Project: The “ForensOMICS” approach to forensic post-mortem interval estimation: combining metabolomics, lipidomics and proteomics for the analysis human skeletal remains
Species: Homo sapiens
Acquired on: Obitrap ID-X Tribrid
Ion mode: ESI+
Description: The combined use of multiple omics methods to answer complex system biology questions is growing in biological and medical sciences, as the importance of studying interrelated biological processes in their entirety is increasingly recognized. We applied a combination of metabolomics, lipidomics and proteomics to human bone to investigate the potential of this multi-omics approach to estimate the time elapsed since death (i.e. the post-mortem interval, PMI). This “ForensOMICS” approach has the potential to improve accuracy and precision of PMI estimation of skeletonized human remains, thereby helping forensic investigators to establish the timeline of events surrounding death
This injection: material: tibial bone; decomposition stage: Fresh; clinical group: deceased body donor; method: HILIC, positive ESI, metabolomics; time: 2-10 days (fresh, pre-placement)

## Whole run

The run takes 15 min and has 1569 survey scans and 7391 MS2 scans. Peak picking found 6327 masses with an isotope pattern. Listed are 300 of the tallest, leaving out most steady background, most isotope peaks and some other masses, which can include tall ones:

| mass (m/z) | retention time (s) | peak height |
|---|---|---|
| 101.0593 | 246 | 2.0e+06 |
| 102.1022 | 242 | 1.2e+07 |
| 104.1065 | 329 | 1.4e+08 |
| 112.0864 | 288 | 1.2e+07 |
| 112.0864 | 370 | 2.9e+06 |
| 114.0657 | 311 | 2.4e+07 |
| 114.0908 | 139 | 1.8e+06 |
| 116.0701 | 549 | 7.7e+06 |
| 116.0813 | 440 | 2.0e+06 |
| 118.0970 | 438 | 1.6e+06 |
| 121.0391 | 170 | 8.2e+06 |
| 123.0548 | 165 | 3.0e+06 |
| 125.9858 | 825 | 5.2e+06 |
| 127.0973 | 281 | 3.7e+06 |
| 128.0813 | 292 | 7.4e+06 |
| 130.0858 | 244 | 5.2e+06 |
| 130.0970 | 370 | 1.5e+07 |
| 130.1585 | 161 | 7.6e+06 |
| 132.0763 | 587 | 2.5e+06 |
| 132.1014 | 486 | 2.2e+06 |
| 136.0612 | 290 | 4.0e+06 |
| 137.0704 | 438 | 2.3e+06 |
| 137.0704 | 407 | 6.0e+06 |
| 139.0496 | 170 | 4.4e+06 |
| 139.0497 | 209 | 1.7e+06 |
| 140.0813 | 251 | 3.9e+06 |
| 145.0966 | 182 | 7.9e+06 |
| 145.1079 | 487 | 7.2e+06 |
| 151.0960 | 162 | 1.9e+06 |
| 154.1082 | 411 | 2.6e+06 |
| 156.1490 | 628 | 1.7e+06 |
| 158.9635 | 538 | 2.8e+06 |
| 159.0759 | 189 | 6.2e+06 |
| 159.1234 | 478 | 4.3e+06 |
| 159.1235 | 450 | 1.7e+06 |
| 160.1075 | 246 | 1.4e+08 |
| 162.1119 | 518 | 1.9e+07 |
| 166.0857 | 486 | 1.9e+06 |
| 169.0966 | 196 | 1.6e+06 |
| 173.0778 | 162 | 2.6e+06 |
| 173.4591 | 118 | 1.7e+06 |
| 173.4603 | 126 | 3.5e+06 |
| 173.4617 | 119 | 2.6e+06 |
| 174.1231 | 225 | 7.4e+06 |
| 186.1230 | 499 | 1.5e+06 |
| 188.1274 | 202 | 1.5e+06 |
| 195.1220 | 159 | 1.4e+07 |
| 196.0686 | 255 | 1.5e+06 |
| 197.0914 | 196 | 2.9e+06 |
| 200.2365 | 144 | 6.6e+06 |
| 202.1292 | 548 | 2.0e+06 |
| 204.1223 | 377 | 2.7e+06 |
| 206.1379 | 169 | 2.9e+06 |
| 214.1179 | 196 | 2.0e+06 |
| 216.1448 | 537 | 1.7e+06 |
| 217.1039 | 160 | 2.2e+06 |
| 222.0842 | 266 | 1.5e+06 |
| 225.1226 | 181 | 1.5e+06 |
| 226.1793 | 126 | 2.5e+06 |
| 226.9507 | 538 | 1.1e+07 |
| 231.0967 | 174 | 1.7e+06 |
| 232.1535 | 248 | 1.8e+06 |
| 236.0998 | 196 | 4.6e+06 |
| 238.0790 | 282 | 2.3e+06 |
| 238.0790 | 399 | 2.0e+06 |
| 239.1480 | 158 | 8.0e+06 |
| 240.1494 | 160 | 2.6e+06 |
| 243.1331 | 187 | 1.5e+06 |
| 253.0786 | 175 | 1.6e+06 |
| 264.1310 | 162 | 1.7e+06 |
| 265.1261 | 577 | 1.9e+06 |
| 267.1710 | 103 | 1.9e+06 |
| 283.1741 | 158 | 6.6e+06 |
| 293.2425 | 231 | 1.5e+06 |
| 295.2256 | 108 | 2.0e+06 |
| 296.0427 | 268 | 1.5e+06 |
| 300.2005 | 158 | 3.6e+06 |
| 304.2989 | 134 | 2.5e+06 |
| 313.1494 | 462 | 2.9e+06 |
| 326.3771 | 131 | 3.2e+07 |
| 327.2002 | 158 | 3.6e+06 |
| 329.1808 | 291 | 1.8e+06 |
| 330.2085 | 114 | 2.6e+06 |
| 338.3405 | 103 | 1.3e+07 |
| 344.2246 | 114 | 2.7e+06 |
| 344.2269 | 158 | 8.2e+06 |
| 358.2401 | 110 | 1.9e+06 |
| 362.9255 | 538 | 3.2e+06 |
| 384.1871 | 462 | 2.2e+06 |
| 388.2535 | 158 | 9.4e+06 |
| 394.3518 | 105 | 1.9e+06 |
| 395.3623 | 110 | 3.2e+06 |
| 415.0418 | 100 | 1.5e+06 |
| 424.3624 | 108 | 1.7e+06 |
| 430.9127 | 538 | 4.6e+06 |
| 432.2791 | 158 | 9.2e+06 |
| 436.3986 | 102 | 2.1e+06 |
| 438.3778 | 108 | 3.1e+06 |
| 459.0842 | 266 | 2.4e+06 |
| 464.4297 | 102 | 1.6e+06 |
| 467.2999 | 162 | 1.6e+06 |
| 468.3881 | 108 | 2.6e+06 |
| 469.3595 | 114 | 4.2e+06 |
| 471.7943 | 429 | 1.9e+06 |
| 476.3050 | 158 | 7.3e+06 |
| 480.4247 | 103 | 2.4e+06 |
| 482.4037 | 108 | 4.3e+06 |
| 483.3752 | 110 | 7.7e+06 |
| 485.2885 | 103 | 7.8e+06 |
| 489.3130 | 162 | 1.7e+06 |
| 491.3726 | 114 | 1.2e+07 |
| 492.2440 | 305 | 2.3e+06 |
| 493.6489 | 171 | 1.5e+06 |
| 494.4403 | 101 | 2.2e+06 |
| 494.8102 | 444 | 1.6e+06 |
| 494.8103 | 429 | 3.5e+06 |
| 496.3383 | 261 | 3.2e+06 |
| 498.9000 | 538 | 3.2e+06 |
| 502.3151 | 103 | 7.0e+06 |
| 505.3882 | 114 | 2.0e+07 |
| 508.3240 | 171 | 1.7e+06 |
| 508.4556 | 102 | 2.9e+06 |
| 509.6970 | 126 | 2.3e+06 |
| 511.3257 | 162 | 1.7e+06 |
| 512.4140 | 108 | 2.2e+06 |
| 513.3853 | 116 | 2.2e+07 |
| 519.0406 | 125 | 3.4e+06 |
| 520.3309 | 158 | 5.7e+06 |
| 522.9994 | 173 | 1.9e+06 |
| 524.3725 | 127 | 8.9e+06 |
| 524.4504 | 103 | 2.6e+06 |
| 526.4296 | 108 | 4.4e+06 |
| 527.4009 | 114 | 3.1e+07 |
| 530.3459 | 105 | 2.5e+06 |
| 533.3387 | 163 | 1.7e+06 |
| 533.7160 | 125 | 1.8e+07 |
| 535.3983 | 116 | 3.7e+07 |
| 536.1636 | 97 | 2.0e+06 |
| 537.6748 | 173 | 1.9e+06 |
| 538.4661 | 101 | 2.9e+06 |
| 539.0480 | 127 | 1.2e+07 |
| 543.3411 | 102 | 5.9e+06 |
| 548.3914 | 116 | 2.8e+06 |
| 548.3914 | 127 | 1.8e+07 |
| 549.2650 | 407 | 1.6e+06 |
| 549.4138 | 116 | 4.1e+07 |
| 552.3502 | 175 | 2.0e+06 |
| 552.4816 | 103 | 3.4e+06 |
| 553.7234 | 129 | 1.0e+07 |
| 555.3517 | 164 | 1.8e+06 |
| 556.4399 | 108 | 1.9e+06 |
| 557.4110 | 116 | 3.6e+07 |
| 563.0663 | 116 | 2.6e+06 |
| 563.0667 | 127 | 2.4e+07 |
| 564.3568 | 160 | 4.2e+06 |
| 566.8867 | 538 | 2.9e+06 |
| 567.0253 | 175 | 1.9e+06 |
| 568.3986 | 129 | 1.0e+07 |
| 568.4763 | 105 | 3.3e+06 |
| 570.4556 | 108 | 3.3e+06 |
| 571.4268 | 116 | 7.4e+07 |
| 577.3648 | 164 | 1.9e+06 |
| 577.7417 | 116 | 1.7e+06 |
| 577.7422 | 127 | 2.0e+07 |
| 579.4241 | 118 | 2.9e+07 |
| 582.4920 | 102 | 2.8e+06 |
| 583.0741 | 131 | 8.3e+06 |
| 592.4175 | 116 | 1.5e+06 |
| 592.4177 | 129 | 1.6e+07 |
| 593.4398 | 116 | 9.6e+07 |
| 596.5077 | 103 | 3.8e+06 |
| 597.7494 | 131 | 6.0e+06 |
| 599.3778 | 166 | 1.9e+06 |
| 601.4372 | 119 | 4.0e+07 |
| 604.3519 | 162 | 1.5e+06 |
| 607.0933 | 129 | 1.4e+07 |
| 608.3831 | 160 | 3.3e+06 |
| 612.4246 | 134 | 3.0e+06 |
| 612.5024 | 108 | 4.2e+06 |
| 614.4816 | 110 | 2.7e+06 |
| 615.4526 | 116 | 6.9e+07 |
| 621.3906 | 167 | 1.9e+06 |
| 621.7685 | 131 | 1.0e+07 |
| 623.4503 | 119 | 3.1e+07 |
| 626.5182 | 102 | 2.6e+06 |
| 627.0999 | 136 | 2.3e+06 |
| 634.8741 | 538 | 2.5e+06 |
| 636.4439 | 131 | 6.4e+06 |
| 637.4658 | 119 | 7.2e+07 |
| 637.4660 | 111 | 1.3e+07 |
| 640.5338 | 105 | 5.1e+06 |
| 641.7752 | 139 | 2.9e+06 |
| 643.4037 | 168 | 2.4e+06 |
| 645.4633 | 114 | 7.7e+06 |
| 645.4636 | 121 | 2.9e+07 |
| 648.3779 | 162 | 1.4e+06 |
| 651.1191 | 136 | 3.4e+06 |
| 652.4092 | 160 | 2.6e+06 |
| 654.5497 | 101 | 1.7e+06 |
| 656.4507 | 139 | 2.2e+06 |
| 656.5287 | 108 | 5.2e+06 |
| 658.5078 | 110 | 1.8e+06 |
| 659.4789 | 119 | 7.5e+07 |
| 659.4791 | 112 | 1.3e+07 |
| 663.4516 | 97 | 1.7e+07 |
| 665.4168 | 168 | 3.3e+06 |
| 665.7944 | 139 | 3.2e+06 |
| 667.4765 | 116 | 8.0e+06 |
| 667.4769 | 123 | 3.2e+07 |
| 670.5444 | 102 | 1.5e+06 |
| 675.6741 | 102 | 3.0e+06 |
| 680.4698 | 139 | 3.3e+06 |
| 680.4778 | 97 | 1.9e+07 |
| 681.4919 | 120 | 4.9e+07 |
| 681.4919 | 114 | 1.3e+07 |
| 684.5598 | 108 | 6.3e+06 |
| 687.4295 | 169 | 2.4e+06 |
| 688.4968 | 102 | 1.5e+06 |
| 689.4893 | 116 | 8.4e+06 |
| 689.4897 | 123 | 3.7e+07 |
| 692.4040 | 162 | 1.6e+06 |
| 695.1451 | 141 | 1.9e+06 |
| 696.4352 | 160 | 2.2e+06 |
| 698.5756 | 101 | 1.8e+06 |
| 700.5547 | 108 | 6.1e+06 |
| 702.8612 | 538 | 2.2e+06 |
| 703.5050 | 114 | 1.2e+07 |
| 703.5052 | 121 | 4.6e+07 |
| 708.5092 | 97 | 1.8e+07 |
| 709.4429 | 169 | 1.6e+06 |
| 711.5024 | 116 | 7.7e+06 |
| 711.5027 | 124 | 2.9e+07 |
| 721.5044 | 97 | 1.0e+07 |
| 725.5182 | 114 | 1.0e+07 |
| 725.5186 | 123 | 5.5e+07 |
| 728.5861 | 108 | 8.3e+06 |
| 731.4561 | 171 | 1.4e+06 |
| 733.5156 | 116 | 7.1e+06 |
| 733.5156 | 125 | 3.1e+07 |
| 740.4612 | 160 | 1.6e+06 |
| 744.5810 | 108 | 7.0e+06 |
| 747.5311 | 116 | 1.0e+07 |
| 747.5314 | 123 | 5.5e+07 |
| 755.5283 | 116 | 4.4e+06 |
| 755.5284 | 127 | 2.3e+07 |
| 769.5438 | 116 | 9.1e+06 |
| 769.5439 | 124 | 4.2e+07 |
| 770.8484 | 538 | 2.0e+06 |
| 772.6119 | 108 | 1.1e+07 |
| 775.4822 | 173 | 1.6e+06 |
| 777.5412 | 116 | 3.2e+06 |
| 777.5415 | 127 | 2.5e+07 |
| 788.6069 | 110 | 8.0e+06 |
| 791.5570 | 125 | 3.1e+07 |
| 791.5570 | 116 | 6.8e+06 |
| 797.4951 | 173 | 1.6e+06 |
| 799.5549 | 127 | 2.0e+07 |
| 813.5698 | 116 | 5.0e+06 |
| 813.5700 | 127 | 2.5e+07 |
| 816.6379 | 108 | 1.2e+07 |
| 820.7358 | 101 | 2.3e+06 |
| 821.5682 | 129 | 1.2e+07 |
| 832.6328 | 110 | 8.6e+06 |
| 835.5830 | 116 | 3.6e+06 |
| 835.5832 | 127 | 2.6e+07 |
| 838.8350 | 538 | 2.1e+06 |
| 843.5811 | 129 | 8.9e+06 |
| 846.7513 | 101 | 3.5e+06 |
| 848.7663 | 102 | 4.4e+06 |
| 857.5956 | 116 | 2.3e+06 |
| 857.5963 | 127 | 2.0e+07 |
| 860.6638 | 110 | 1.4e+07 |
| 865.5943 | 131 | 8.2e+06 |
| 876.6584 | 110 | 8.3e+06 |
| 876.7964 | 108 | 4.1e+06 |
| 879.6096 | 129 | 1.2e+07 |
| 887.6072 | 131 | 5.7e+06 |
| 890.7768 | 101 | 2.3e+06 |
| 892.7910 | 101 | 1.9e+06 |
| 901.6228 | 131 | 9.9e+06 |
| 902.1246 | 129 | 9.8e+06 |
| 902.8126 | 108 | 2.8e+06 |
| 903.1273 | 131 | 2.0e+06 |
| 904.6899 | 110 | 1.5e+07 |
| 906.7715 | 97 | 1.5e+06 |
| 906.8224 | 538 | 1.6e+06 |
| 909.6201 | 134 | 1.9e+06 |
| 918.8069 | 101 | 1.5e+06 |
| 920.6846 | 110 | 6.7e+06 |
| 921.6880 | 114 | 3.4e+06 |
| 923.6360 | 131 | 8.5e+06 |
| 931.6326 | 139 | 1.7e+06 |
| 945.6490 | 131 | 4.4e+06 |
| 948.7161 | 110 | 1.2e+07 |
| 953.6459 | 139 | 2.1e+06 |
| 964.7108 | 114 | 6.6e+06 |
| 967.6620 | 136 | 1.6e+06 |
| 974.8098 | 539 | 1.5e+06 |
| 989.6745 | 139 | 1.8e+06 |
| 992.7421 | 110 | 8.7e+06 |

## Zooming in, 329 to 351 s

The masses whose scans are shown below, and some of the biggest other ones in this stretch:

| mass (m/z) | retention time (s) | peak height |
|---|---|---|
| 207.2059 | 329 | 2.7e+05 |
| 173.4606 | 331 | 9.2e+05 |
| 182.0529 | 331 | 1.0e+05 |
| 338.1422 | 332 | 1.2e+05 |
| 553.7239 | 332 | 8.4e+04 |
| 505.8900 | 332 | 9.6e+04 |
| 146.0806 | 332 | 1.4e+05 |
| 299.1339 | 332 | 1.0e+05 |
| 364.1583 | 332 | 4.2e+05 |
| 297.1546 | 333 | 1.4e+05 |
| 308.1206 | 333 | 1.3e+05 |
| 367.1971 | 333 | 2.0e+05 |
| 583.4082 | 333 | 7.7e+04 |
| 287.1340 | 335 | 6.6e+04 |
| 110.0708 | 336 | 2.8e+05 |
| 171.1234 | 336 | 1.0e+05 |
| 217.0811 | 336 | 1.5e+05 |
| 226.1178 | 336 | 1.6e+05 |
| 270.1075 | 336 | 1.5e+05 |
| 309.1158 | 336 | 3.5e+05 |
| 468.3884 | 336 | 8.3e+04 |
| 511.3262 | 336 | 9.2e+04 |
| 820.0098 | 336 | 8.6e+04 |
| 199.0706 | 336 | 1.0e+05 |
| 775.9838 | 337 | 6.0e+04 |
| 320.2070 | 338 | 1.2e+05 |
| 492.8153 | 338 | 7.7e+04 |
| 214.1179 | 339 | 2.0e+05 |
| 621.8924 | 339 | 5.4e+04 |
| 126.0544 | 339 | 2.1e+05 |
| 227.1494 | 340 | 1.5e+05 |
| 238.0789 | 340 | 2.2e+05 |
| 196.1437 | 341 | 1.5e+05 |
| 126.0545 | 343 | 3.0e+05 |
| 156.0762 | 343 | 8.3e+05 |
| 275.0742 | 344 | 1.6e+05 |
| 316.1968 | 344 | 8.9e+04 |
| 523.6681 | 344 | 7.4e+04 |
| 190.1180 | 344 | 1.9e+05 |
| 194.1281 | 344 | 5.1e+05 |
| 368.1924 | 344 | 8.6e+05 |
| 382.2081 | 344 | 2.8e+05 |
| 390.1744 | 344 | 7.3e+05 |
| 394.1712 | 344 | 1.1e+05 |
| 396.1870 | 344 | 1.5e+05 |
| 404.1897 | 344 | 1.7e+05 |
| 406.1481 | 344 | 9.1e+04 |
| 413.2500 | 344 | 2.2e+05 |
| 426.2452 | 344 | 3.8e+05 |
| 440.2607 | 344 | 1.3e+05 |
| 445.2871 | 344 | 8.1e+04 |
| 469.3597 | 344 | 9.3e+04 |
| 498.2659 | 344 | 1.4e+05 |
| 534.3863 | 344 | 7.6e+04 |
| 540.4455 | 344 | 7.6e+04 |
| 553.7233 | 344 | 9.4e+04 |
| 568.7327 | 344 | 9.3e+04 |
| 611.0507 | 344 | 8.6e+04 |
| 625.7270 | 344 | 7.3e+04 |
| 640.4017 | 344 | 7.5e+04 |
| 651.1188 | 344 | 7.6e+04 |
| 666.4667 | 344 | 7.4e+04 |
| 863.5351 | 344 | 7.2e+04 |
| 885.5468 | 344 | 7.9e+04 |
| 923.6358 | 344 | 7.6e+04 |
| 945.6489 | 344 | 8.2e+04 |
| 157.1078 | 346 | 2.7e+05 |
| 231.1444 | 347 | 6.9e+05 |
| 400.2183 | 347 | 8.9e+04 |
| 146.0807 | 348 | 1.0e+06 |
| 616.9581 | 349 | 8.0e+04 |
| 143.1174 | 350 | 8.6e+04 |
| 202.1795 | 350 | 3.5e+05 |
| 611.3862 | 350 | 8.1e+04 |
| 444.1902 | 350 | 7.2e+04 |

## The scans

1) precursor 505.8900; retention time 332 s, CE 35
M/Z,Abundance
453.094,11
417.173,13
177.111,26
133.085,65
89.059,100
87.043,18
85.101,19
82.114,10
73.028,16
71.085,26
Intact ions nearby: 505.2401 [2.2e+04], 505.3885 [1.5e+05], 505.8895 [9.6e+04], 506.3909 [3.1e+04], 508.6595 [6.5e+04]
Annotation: No formula scored well. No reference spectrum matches. The spectrum may be mixed.

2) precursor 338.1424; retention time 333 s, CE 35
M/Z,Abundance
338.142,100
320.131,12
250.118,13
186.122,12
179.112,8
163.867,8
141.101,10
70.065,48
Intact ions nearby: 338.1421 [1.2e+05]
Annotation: Composition C12H21N5NaO5+; not identified further. Another ion of the same compound would help confirm this.
Peak assignments: 338.142 precursor; 320.131 C12H19N5NaO4+ loss of H2O; 250.118 C12H16N3O3+; 186.122 C8H16N3O2+; 179.112 C5H15N4O3+; 141.101 C7H13N2O+; 70.065 C4H8N+

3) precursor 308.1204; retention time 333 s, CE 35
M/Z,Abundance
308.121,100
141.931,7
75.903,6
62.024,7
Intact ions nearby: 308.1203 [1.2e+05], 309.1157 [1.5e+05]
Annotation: Tentative composition C12H19N3NaO5+. Another ion of the same compound would help confirm this.

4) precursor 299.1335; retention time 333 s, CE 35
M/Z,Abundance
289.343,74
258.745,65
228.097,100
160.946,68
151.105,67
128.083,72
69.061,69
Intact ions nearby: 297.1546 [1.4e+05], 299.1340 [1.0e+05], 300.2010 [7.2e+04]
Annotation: Tentative composition C12H19N4O5+. This scan alone may not settle the call. Some main peaks are unassigned, so the spectrum may be mixed.

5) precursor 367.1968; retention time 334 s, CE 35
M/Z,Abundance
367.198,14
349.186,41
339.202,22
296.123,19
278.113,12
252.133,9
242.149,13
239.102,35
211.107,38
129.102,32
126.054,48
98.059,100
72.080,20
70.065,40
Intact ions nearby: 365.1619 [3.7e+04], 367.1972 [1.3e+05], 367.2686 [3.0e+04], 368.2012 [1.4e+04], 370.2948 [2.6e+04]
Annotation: Likely formula C17H26N4O5 ([M+H]+, ion C17H27N4O5+).
Structure candidates for C17H26N4O5 [M+H]+, most likely first: O=CN1CCCC1C(=O)N1CC(O)CC1C(=O)NCC(=O)N1CCCC1 (in silico) 19%; other 81%
Peak assignments: 367.198 precursor; 349.186 C17H25N4O4+ loss of H2O; 339.202 C16H27N4O4+ loss of CO; 296.123 C13H18N3O5+ loss of C4H9N; 278.113 C13H16N3O4+ loss of C4H11NO; 252.133 C12H18N3O3+; 242.149 C11H20N3O3+; 239.102 C11H15N2O4+; 211.107 C10H15N2O3+; 129.102 C6H13N2O+; 126.054 C6H8NO2+; 98.059 C5H8NO+; 72.080 C4H10N+; 70.065 C4H8N+

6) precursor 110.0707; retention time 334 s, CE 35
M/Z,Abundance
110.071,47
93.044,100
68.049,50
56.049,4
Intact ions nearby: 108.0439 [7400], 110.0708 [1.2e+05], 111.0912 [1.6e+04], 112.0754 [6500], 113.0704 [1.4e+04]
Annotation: Likely formula C5H7N3 ([M+H]+, ion C5H8N3+).
Structure candidates for C5H7N3 [M+H]+, most likely first: Brunfelsamidine (Pyrrole-3-carboxamidine), NC(N)=C1C=CN=C1 15%; 5-imino-4-methylpyrrol-2-amine, CC1=CC(N)=NC1=N 4%; pyrrole-1-carboximidamide, N=C(N)n1cccc1 3%; other 78%
Peak assignments: 110.071 precursor; 93.044 C5H5N2+ loss of NH3; 68.049 C4H6N+ loss of CH2N2

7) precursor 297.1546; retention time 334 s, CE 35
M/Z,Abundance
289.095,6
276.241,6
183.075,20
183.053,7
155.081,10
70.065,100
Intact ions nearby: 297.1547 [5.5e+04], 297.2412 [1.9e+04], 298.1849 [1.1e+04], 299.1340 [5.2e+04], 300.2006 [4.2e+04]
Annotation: Tentative composition C13H21N4O4+.
Peak assignments: 183.075 C8H11N2O3+; 183.053 C11H7N2O+; 155.081 C7H11N2O2+; 70.065 C4H8N+

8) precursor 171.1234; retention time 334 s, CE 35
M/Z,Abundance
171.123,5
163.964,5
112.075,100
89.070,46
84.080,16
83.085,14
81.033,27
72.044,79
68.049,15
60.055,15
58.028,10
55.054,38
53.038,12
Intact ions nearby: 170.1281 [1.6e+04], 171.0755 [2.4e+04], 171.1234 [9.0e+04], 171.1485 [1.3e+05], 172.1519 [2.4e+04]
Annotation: Likely formula C7H14N4O ([M+H]+, ion C7H15N4O+). The spectrum may be mixed.
Peak assignments: 171.123 precursor; 112.075 C6H10NO+ loss of CH5N3; 89.070 C3H9N2O+ loss of C4H6N2; 84.080 C5H10N+ loss of C2H5N3O; 81.033 C5H5O+ loss of C2H10N4; 72.044 C3H6NO+ loss of C4H9N3; 68.049 C4H6N+; 58.028 C2H4NO+; 55.054 C4H7+; 53.038 C4H5+

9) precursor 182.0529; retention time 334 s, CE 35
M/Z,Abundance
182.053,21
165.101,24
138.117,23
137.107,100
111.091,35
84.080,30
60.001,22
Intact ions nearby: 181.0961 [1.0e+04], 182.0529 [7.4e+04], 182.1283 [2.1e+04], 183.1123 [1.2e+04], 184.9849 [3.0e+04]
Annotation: Tentative composition C5H9N3NaO3+. Another ion of the same compound would help confirm this. Some main peaks are unassigned, so the spectrum may be mixed.

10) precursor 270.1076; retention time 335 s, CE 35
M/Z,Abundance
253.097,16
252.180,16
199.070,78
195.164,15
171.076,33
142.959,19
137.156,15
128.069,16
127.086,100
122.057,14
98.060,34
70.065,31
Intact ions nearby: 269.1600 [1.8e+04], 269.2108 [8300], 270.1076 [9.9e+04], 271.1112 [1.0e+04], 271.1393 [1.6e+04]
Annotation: Tentative composition C11H16N3O5+.
Peak assignments: 199.070 C8H11N2O4+ loss of C3H5NO; 171.076 C7H11N2O3+ loss of C4H5NO2; 128.069 C6H10NO2+; 127.086 C6H11N2O+; 98.060 C5H8NO+; 70.065 C4H8N+

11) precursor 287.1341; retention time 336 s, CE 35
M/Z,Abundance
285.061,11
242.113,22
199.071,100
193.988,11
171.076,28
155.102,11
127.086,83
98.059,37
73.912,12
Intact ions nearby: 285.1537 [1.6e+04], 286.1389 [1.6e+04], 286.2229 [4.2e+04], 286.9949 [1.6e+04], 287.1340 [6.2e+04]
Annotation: Tentative composition C11H19N4O5+. Another ion of the same compound would help confirm this.
Peak assignments: 242.113 C10H16N3O4+ loss of CH3NO; 199.071 C8H11N2O4+ loss of C3H8N2O; 171.076 C7H11N2O3+; 127.086 C6H11N2O+; 98.059 C5H8NO+

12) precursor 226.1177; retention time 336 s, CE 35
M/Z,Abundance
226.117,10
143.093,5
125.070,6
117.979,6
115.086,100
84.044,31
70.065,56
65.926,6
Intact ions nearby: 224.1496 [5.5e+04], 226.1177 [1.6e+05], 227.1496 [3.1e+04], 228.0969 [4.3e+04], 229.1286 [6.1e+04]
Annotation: Likely formula C10H15N3O3 ([M+H]+, ion C10H16N3O3+).
Structure candidates for C10H15N3O3 [M+H]+, most likely first: 5-oxo-N-(2-oxopiperidin-3-yl)pyrrolidine-2-carboxamide, O=C1CCC(C(=O)NC2CCCNC2=O)N1 9%; NC(=O)C1CCCN1C(=O)C1CCC(=O)N1 4%; other 87%
Peak assignments: 226.117 precursor; 125.070 C6H9N2O+; 115.086 C5H11N2O+; 84.044 C4H6NO+; 70.065 C4H8N+

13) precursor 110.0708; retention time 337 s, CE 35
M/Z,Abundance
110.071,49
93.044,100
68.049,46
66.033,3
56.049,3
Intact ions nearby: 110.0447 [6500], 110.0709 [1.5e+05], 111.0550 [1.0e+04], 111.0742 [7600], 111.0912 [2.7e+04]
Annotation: Likely formula C5H7N3 ([M+H]+, ion C5H8N3+).
Structure candidates for C5H7N3 [M+H]+, most likely first: Brunfelsamidine (Pyrrole-3-carboxamidine), NC(N)=C1C=CN=C1 15%; 5-imino-4-methylpyrrol-2-amine, CC1=CC(N)=NC1=N 4%; pyrrole-1-carboximidamide, N=C(N)n1cccc1 3%; other 78%
Peak assignments: 110.071 precursor; 93.044 C5H5N2+ loss of NH3; 68.049 C4H6N+ loss of CH2N2

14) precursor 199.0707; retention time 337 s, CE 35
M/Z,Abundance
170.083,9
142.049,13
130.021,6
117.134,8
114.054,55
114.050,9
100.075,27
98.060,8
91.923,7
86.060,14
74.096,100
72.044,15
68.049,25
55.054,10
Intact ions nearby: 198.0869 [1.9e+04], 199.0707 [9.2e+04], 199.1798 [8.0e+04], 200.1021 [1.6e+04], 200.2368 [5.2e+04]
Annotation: Composition C8H11N2O4+; not identified further. This scan alone may not settle the call.
Peak assignments: 142.049 C6H8NO3+ loss of C2H3NO; 114.054 C5H8NO2+ loss of C3H3NO2; 100.075 C5H10NO+ loss of C3HNO3; 98.060 C5H8NO+; 86.060 C4H8NO+; 72.044 C3H6NO+; 68.049 C4H6N+; 55.054 C4H7+

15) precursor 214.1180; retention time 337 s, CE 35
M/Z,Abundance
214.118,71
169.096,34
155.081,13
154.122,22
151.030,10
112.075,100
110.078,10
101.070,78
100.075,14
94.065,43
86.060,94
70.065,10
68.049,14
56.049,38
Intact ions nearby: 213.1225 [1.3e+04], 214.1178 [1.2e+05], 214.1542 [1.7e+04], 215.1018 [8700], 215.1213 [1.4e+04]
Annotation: Tentative composition C9H16N3O3+. Class: Carboxylic acids and derivatives.
Peak assignments: 214.118 precursor; 169.096 C8H13N2O2+ loss of CH3NO; 155.081 C7H11N2O2+ loss of C2H5NO; 112.075 C6H10NO+; 101.070 C4H9N2O+; 100.075 C5H10NO+; 94.065 C6H8N+; 86.060 C4H8NO+; 70.065 C4H8N+; 68.049 C4H6N+; 56.049 C3H6N+

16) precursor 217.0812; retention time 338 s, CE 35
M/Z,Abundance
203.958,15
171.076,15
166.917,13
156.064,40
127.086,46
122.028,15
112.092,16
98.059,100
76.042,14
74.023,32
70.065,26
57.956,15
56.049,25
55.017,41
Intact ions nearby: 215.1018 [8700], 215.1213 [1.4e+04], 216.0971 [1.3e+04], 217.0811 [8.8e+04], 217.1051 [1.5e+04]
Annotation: Composition C8H13N2O5+; not identified further.
Peak assignments: 171.076 C7H11N2O3+ loss of CH2O2; 156.064 C7H10NO3+ loss of CH3NO2; 127.086 C6H11N2O+ loss of C2H2O4; 98.059 C5H8NO+; 74.023 C2H4NO2+; 70.065 C4H8N+; 56.049 C3H6N+; 55.017 C3H3O+

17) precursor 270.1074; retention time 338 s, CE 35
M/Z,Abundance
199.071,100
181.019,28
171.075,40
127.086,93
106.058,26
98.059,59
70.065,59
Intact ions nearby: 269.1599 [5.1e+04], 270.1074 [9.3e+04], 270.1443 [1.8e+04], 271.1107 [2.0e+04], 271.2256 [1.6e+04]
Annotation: Tentative composition C11H16N3O5+.
Peak assignments: 199.071 C8H11N2O4+ loss of C3H5NO; 171.075 C7H11N2O3+ loss of C4H5NO2; 127.086 C6H11N2O+; 98.059 C5H8NO+; 70.065 C4H8N+

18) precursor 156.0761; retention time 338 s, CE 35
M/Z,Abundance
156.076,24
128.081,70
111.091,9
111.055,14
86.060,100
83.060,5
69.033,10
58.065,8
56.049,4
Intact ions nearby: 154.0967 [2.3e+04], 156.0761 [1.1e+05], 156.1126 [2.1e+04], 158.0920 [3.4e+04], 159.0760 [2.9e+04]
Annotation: Composition C6H10N3O2+; not identified further.
Peak assignments: 156.076 precursor; 128.081 C5H10N3O+ loss of CO; 111.055 C5H7N2O+ loss of CH3NO; 86.060 C4H8NO+ loss of C2H2N2O; 83.060 C4H7N2+ loss of C2H3NO2; 69.033 C4H5O+ loss of C2H5N3O; 58.065 C3H8N+ loss of C3H2N2O2

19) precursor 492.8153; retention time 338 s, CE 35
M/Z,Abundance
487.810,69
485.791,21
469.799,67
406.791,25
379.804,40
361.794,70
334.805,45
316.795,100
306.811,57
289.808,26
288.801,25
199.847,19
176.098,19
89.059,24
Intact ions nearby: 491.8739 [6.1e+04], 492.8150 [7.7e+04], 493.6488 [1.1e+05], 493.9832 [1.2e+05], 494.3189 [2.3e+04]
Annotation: Reads as inorganic or metal-containing ion.

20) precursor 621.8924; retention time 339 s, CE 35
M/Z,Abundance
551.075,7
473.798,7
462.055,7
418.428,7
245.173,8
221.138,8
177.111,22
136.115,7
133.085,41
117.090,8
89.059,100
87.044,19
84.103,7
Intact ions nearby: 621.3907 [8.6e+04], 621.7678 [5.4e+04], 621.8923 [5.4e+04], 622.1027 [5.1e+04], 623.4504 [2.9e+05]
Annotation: No formula scored well. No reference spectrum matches. The spectrum may be mixed.

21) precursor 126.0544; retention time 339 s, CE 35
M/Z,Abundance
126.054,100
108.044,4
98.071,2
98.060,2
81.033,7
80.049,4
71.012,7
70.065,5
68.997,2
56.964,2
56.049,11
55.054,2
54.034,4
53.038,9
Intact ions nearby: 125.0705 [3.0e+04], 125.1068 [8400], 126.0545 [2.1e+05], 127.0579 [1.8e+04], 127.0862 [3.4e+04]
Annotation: Composition C6H8NO2+; not identified further.
Peak assignments: 126.054 precursor; 108.044 C6H6NO+ loss of H2O; 98.060 C5H8NO+ loss of CO; 81.033 C5H5O+ loss of CH3NO; 80.049 C5H6N+ loss of CH2O2; 71.012 C3H3O2+ loss of C3H5N; 70.065 C4H8N+ loss of C2O2; 68.997 C3HO2+ loss of C3H7N; 56.049 C3H6N+ loss of C3H2O2; 55.054 C4H7+ loss of C2HNO2; 54.034 C3H4N+ loss of C3H4O2; 53.038 C4H5+ loss of C2H3NO2

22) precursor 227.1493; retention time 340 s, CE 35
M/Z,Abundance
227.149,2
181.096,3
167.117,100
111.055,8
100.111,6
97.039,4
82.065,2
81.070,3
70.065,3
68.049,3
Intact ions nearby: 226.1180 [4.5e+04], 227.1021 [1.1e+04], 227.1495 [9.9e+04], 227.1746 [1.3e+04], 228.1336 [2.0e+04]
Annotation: Tentative composition C10H19N4O2+.
Peak assignments: 227.149 precursor; 167.117 C9H15N2O+ loss of CH4N2O; 111.055 C5H7N2O+; 100.111 C6H14N+; 97.039 C4H5N2O+

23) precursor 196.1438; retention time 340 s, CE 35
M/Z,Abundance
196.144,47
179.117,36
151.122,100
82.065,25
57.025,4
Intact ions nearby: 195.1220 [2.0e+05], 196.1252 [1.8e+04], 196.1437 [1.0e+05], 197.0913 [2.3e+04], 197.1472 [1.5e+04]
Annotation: Likely formula C10H17N3O ([M+H]+, ion C10H18N3O+).
Structure candidates for C10H17N3O [M+H]+, most likely first: 1-(4-cyanobutyl)pyrrolidine-2-carboxamide, N#CCCCCN1CCCC1C(N)=O 12%; other 88%
Peak assignments: 196.144 precursor; 179.117 C10H15N2O+ loss of NH3; 151.122 C9H15N2+ loss of CH3NO; 82.065 C5H8N+

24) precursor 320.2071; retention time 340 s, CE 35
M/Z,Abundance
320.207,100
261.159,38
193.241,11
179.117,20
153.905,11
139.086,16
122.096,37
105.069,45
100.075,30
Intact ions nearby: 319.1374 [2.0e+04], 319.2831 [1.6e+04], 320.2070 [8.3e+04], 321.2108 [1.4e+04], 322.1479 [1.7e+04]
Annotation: Likely formula C16H25N5O2 ([M+H]+, ion C16H26N5O2+). Class: Carboxylic acids and derivatives.
Structure candidates for C16H25N5O2 [M+H]+, most likely first: NC(N)=NCCCCC(=O)NCC(=O)NCCc1ccccc1 (in silico) 16%; other 84%
Peak assignments: 320.207 precursor; 261.159 C15H21N2O2+ loss of CH5N3; 179.117 C10H15N2O+; 139.086 C7H11N2O+; 122.096 C8H12N+; 105.069 C8H9+; 100.075 C5H10NO+

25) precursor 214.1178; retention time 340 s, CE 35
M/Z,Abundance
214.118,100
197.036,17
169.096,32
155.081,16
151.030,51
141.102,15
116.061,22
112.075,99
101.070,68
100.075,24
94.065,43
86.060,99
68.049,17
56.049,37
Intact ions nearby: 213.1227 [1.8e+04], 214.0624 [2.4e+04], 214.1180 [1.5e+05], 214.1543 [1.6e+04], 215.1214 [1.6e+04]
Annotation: Tentative composition C9H16N3O3+. Class: Carboxylic acids and derivatives.
Peak assignments: 214.118 precursor; 169.096 C8H13N2O2+ loss of CH3NO; 155.081 C7H11N2O2+ loss of C2H5NO; 141.102 C7H13N2O+ loss of C2H3NO2; 112.075 C6H10NO+; 101.070 C4H9N2O+; 100.075 C5H10NO+; 94.065 C6H8N+; 86.060 C4H8NO+; 68.049 C4H6N+; 56.049 C3H6N+

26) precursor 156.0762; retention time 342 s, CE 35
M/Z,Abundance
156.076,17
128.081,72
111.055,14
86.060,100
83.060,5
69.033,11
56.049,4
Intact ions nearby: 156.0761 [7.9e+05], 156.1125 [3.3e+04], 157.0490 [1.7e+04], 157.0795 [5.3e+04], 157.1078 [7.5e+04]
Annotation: Composition C6H10N3O2+; not identified further.
Peak assignments: 156.076 precursor; 128.081 C5H10N3O+ loss of CO; 111.055 C5H7N2O+ loss of CH3NO; 86.060 C4H8NO+ loss of C2H2N2O; 83.060 C4H7N2+ loss of C2H3NO2; 69.033 C4H5O+ loss of C2H5N3O

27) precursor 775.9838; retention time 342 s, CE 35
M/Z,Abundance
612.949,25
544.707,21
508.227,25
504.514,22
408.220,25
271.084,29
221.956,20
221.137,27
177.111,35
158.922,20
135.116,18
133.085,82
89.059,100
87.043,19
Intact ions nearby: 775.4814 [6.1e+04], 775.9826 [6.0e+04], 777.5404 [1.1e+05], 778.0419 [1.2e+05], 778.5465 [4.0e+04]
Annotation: No formula scored well. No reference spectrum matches. The spectrum may be mixed.

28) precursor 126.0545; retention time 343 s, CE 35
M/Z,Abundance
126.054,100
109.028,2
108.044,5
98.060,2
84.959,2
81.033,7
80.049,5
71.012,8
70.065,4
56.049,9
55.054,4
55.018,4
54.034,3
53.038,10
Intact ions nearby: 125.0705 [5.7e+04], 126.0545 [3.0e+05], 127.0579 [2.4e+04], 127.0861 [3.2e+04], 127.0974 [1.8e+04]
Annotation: Composition C6H8NO2+; not identified further.
Peak assignments: 126.054 precursor; 109.028 C6H5O2+ loss of NH3; 108.044 C6H6NO+ loss of H2O; 98.060 C5H8NO+ loss of CO; 81.033 C5H5O+ loss of CH3NO; 80.049 C5H6N+ loss of CH2O2; 71.012 C3H3O2+ loss of C3H5N; 70.065 C4H8N+ loss of C2O2; 56.049 C3H6N+ loss of C3H2O2; 55.054 C4H7+ loss of C2HNO2; 55.018 C3H3O+ loss of C3H5NO; 54.034 C3H4N+ loss of C3H4O2; 53.038 C4H5+ loss of C2H3NO2

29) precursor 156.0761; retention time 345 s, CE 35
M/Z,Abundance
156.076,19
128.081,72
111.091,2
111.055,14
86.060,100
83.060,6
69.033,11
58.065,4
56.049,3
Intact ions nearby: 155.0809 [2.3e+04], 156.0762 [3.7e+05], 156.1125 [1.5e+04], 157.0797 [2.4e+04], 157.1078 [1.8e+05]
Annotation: Composition C6H10N3O2+; not identified further.
Peak assignments: 156.076 precursor; 128.081 C5H10N3O+ loss of CO; 111.055 C5H7N2O+ loss of CH3NO; 86.060 C4H8NO+ loss of C2H2N2O; 83.060 C4H7N2+ loss of C2H3NO2; 69.033 C4H5O+ loss of C2H5N3O

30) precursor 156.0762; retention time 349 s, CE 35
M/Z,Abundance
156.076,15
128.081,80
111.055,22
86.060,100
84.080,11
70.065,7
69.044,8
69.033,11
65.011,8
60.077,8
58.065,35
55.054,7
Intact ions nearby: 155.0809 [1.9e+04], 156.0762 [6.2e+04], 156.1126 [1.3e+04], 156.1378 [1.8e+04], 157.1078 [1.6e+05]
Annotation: Composition C6H10N3O2+; not identified further.
Peak assignments: 156.076 precursor; 128.081 C5H10N3O+ loss of CO; 111.055 C5H7N2O+ loss of CH3NO; 86.060 C4H8NO+ loss of C2H2N2O; 84.080 C5H10N+ loss of CN2O2; 70.065 C4H8N+ loss of C2H2N2O2; 69.044 C3H5N2+ loss of C3H5NO2; 69.033 C4H5O+ loss of C2H5N3O; 58.065 C3H8N+ loss of C3H2N2O2; 55.054 C4H7+

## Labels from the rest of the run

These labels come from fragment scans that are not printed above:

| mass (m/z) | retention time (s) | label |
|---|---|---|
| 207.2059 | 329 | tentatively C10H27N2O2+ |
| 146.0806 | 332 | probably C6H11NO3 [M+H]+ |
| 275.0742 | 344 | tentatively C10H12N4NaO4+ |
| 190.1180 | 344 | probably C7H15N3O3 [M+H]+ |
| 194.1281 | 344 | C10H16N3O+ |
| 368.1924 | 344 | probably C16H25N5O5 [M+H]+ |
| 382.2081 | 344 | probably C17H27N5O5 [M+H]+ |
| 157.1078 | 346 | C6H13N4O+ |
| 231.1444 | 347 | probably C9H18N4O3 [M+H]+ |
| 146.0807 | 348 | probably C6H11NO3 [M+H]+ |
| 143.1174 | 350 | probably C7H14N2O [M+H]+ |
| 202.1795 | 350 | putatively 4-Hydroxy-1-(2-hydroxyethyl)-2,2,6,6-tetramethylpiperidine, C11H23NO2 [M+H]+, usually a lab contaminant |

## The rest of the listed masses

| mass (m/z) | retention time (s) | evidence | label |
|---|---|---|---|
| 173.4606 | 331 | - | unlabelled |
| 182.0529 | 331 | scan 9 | tentatively C5H9N3NaO3+ (the spectrum may be mixed) |
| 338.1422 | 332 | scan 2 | probably C12H21N5NaO5+ |
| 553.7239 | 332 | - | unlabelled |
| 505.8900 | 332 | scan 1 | unlabelled |
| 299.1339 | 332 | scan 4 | tentatively C12H19N4O5+ (the spectrum may be mixed) |
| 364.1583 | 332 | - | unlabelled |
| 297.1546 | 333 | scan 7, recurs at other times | tentatively C13H21N4O4+ (perhaps background, or a peak's tail) |
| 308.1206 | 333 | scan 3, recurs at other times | tentatively C12H19N3NaO5+ (perhaps background, or a peak's tail) |
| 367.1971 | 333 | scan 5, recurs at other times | probably C17H26N4O5 [M+H]+ (perhaps background, or a peak's tail) |
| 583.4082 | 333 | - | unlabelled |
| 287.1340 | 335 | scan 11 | tentatively C11H19N4O5+ |
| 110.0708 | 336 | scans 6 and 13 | probably C5H7N3 [M+H]+ |
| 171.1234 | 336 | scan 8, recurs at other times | probably C7H14N4O [M+H]+ (the spectrum may be mixed) (perhaps background, or a peak's tail) |
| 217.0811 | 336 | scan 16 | C8H13N2O5+ |
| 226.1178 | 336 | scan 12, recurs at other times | probably C10H15N3O3 [M+H]+ (perhaps background, or a peak's tail) |
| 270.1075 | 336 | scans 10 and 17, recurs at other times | tentatively C11H16N3O5+ (perhaps background, or a peak's tail) |
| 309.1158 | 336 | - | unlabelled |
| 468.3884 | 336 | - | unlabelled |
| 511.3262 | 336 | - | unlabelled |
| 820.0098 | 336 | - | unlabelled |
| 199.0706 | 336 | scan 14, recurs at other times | probably C8H11N2O4+ (perhaps background, or a peak's tail) |
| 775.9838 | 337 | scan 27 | unlabelled |
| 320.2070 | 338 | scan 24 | probably C16H25N5O2 [M+H]+ |
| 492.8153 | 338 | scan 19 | probably an inorganic or metal-containing ion |
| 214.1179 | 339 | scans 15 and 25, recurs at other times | tentatively C9H16N3O3+ (perhaps background, or a peak's tail) |
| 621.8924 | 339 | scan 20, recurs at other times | unlabelled (perhaps background, or a peak's tail) |
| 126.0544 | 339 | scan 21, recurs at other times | C6H8NO2+ (perhaps background, or a peak's tail) |
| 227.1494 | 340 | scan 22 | tentatively C10H19N4O2+ |
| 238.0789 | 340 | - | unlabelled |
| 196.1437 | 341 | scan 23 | probably C10H17N3O [M+H]+ |
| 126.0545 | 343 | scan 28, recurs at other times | C6H8NO2+ (perhaps background, or a peak's tail) |
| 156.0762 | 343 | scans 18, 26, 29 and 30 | C6H10N3O2+ |
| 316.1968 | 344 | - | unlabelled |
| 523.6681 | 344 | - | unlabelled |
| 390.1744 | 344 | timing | probably [M+Na]+ of the molecule that gives 368.1924 (C16H25N5O5) |
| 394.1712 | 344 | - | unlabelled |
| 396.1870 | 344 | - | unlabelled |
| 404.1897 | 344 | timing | probably [M+Na]+ of the molecule that gives 382.2081 (C17H27N5O5) |
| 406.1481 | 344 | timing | probably [M+K]+ of the molecule that gives 368.1924 (C16H25N5O5) |
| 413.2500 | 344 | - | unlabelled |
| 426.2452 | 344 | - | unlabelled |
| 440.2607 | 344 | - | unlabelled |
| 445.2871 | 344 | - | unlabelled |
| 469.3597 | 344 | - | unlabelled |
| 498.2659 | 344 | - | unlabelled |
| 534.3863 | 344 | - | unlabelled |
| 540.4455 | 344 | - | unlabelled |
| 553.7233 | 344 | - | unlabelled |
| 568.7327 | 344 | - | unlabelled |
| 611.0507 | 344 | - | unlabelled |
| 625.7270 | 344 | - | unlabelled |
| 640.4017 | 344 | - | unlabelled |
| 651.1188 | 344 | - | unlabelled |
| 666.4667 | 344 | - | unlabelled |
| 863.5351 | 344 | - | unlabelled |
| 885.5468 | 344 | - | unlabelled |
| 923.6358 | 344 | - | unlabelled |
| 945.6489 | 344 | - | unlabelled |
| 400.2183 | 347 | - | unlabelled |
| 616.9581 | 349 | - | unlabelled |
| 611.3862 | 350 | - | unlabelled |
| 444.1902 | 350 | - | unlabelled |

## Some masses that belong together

- At 344 s, 3 masses probably come from one molecule, C16H25N5O5: 368.1924 [M+H]+, 390.1744 [M+Na]+ and 406.1481 [M+K]+.
- At 344 s, 2 masses probably come from one molecule, C17H27N5O5: 382.2081 [M+H]+ and 404.1897 [M+Na]+.